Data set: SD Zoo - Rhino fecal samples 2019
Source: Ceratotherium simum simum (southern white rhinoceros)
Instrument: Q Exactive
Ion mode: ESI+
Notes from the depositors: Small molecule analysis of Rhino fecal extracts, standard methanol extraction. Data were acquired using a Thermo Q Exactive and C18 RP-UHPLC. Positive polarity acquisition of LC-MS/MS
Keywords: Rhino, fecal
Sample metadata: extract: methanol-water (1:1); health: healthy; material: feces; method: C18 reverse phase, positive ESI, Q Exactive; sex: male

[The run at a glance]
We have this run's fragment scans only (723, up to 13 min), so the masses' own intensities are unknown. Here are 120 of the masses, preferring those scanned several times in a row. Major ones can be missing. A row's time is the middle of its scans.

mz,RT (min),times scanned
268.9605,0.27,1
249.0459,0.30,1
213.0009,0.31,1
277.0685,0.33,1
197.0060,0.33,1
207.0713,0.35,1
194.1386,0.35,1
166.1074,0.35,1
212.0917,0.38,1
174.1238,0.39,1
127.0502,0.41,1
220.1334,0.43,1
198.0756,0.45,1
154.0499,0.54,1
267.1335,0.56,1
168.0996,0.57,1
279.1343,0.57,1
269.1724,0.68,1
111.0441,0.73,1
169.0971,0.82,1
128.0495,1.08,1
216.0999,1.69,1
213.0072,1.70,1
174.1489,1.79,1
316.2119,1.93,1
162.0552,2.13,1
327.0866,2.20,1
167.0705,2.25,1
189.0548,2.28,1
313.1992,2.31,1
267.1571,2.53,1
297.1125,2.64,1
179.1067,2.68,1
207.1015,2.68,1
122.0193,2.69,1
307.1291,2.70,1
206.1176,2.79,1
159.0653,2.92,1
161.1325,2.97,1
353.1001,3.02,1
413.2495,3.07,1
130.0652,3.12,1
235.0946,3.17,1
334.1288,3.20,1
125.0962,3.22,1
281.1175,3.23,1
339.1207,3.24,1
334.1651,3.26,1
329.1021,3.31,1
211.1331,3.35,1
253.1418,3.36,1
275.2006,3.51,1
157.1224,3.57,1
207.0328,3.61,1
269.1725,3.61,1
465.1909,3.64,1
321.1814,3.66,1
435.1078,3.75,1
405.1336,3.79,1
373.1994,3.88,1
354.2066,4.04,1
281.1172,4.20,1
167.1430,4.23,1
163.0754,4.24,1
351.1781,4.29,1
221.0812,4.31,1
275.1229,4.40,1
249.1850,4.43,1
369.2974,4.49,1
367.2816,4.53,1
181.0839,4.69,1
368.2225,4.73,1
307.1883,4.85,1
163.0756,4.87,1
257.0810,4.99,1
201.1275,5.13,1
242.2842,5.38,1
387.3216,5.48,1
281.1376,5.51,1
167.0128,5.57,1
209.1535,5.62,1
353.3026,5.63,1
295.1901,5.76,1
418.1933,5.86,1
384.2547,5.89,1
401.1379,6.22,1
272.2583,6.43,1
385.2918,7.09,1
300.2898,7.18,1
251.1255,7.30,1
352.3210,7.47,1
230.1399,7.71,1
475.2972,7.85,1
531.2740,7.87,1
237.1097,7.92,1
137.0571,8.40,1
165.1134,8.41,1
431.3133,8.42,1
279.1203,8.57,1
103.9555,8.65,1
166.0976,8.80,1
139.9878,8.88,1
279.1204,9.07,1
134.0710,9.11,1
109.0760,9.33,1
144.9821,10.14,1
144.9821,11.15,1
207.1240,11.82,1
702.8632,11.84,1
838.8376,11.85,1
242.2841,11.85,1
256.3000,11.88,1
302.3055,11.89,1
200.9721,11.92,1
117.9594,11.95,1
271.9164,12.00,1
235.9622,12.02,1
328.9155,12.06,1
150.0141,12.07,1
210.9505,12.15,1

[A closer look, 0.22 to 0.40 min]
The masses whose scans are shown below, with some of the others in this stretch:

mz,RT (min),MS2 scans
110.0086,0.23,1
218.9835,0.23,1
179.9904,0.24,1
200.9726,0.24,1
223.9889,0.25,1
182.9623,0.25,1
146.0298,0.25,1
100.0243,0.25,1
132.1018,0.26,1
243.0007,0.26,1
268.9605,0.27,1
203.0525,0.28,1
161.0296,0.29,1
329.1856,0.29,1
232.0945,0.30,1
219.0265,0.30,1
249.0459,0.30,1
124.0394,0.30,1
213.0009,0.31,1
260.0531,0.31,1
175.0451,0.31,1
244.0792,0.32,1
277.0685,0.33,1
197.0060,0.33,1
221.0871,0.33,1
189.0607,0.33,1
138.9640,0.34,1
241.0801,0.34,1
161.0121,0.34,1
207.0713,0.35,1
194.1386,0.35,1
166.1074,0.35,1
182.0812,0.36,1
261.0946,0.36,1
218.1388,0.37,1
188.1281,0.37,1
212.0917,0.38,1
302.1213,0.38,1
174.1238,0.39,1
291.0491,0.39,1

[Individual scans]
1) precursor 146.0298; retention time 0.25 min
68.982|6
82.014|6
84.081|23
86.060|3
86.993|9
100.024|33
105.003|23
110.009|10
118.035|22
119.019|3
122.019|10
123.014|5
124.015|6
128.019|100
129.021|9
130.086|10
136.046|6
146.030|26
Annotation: Likely magnesium adduct ion: MgC3H8NO4+. (p = 0.67)

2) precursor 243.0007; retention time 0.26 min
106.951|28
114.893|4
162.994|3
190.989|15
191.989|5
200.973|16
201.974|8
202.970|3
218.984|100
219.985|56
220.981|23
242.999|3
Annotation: Reads as inorganic or metal-containing ion. (p = 0.80)

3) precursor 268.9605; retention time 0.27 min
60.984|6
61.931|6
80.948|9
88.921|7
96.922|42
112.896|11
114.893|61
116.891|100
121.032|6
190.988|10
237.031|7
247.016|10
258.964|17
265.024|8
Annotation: Reads as inorganic or metal-containing ion. (p = 0.65)

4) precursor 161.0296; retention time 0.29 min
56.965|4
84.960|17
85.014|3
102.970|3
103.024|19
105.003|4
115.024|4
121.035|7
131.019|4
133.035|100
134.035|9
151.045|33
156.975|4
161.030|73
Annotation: Likely magnesium adduct ion: MgC4H9O5+. (p = 0.94)

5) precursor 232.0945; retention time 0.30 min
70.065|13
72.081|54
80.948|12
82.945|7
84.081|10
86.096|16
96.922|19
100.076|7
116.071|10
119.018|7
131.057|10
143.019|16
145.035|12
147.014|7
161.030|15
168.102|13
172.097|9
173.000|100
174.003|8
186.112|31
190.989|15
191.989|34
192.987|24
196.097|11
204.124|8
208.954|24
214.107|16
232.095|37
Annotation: Best ion formula, uncertain: C8H19KNO4+. Another ion of the same compound would help confirm this. Some main peaks are unassigned, so the spectrum may be mixed.

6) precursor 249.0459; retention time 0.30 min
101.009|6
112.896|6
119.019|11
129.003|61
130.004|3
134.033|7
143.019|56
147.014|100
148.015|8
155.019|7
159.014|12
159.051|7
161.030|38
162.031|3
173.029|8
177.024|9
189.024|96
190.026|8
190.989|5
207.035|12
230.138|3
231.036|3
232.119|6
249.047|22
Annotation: Losses from the precursor: C2H2O to 207.035, C2H4O2 to 189.024.

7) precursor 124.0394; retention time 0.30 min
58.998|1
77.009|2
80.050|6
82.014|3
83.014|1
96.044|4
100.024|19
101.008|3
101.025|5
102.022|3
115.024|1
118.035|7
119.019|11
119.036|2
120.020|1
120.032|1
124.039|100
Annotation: Ion formula C6H6NO2+; adduct and structure open.

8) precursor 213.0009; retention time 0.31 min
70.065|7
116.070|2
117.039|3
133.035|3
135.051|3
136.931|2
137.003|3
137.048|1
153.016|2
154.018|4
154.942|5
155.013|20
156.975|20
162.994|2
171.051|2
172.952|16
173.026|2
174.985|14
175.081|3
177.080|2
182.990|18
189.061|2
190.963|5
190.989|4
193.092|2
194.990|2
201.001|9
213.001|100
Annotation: Losses from the precursor: H2O to 194.990, CH2O to 182.990, HPO3 to 133.035.

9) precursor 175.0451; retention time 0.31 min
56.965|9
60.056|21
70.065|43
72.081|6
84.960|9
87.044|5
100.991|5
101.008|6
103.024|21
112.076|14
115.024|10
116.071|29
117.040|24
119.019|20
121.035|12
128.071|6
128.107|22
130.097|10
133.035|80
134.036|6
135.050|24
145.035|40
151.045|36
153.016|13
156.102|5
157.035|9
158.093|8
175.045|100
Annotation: Losses from the precursor: H2O to 157.035, CH2O to 145.035, C2H2O to 133.035, C2H4O2 to 115.024.

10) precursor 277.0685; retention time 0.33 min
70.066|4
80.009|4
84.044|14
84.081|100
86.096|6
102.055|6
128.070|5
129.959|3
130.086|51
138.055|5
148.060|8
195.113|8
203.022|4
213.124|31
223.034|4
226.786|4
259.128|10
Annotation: Low-mass fragments fit 130.086 C6H12NO2+, 102.055 C4H8NO2+, 86.096 C5H12N+, 84.081 C5H10N+, 84.044 C4H6NO+. Often a marker: 84.081 (lysine or pipecolate immonium); isomers are possible.

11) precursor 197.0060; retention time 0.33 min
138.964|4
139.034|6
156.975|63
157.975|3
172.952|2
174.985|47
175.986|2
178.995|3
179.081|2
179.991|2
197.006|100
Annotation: Best ion formula, uncertain: C6H6NaO6+. Another ion of the same compound would help confirm this. (p = 0.72).
Assigned peaks:
m/z 197.006 C6H6NaO6+ (precursor)
m/z 178.995 C6H4NaO5+ loss of H2O
m/z 156.975 C3H2NaO6+ loss of C3H4
m/z 138.964 C3NaO5+ loss of C3H6O

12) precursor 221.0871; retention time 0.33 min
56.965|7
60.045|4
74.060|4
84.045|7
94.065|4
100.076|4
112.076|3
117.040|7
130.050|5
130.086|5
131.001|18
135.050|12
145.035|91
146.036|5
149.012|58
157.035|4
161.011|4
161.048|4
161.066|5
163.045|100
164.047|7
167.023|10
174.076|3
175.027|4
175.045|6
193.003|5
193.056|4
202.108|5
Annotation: Unassigned.

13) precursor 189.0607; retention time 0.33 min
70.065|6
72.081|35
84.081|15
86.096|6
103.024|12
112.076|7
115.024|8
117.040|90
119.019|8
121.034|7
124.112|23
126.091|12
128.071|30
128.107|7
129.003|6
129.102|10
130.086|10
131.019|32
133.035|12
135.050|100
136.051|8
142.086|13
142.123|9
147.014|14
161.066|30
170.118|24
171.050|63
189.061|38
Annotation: Losses from the precursor: H2O to 171.050, CO to 161.066, C3H6 to 147.014.

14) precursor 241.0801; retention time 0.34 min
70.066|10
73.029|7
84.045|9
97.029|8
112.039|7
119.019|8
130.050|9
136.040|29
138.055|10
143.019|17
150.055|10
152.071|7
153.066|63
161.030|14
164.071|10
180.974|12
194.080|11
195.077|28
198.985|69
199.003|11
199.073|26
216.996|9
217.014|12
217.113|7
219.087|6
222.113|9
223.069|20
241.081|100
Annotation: Losses from the precursor: H2O to 223.069. Low-mass fragments fit 153.066 C7H9N2O2+, 152.071 C8H10NO2+, 138.055 C7H8NO2+, 130.050 C5H8NO3+, 112.039 C5H6NO2+, 97.029 C5H5O2+, 84.045 C4H6NO+, 73.029 C3H5O2+, 70.066 C4H8N+.

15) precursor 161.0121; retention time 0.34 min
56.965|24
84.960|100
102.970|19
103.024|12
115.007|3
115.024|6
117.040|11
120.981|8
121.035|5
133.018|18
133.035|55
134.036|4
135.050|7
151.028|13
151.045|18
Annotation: Reads as metal adduct ion. (p = 0.52)

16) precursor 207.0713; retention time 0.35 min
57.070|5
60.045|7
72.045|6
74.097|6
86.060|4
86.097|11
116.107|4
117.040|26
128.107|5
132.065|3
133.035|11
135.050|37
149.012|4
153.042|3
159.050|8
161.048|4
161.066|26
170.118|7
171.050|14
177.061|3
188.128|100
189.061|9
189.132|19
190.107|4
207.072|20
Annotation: Losses from the precursor: 2 H2O to 171.050, CH2O2 to 161.066.

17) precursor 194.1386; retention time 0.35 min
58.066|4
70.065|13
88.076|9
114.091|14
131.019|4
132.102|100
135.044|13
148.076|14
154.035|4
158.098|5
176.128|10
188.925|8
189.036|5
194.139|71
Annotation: Tentatively tetrakis(2-hydroxyethyl)azanium, OCC[N+](CCO)(CCO)CCO (C8H20NO4, [M]+). This scan alone may not settle the call. (p = 0.55).
Structure candidates, most likely first:
tetrakis(2-hydroxyethyl)azanium, OCC[N+](CCO)(CCO)CCO as [M]+: 55%
2-[2-(2-hydroxyethoxy)ethyl-(2-hydroxyethyl)amino]ethanol, OCCOCCN(CCO)CCO as [M+H]+: 3%
2,3-dihydroxypropyl-bis(2-hydroxyethyl)-methylazanium, C[N+](CCO)(CCO)CC(O)CO as [M]+: 3%
other: 39%
Assigned peaks:
m/z 194.139 C8H20NO4+ (precursor)
m/z 176.128 C8H18NO3+ loss of H2O
m/z 132.102 C6H14NO2+ loss of C2H6O2
m/z 114.091 C6H12NO+
m/z 88.076 C4H10NO+
m/z 70.065 C4H8N+

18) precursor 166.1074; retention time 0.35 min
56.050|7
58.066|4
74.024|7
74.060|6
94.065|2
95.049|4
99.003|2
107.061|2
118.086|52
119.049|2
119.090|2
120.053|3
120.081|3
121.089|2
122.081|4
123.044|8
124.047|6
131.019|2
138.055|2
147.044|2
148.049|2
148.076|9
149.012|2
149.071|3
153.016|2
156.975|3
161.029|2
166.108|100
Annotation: Best ion formula, uncertain: C6H16NO4+. Another ion of the same compound would help confirm this. (p = 0.73).
Assigned peaks:
m/z 166.108 C6H16NO4+ (precursor)
m/z 122.081 C4H12NO3+ loss of C2H4O
m/z 118.086 C5H12NO2+ loss of CH4O2
m/z 95.049 C6H7O+
m/z 74.060 C3H8NO+ loss of C3H8O3
m/z 74.024 C2H4NO2+
m/z 58.066 C3H8N+
m/z 56.050 C3H6N+

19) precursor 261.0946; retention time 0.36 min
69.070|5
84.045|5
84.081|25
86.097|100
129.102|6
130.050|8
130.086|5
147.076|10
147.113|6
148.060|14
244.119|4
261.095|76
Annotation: Low-mass fragments fit 130.050 C5H8NO3+, 129.102 C6H13N2O+, 86.097 C5H12N+, 84.081 C5H10N+. Often a marker: 86.097 (leucine or isoleucine immonium), 84.081 (lysine or pipecolate immonium); isomers are possible.

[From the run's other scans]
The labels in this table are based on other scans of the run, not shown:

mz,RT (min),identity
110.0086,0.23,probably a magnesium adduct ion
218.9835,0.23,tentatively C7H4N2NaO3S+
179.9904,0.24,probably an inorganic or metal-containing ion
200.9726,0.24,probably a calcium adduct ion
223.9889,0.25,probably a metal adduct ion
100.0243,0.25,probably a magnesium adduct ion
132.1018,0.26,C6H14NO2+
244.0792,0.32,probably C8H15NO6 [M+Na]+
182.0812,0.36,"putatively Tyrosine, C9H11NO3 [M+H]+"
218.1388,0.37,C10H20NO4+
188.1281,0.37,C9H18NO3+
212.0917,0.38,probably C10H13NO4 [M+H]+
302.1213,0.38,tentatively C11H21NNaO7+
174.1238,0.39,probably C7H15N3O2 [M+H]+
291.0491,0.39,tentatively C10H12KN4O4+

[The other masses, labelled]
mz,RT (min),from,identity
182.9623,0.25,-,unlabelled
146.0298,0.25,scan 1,probably a magnesium adduct ion
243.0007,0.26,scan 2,probably an inorganic or metal-containing ion
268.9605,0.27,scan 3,probably an inorganic or metal-containing ion
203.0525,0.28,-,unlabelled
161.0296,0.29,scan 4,probably a magnesium adduct ion
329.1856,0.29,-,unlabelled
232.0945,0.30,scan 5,tentatively C8H19KNO4+ (the spectrum may be mixed)
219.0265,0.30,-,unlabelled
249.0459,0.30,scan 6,unlabelled
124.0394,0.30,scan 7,probably C6H6NO2+
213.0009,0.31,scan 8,unlabelled
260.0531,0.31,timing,probably [M+K]+ of the molecule that gives 244.0792 (C8H15NO6)
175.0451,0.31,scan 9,unlabelled
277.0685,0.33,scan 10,unlabelled
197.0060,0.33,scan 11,tentatively C6H6NaO6+
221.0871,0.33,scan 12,unlabelled
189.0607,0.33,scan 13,unlabelled
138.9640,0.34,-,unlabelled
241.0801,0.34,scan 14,unlabelled
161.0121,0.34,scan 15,probably a metal adduct ion
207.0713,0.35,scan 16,unlabelled
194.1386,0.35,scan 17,"tentatively tetrakis(2-hydroxyethyl)azanium, C8H20NO4 [M]+, usually a lab contaminant"
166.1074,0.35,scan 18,tentatively C6H16NO4+
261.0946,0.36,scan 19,unlabelled

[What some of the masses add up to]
- At 0.32 min, 2 masses probably come from one molecule, C8H15NO6: 244.0792 [M+Na]+ and 260.0531 [M+K]+.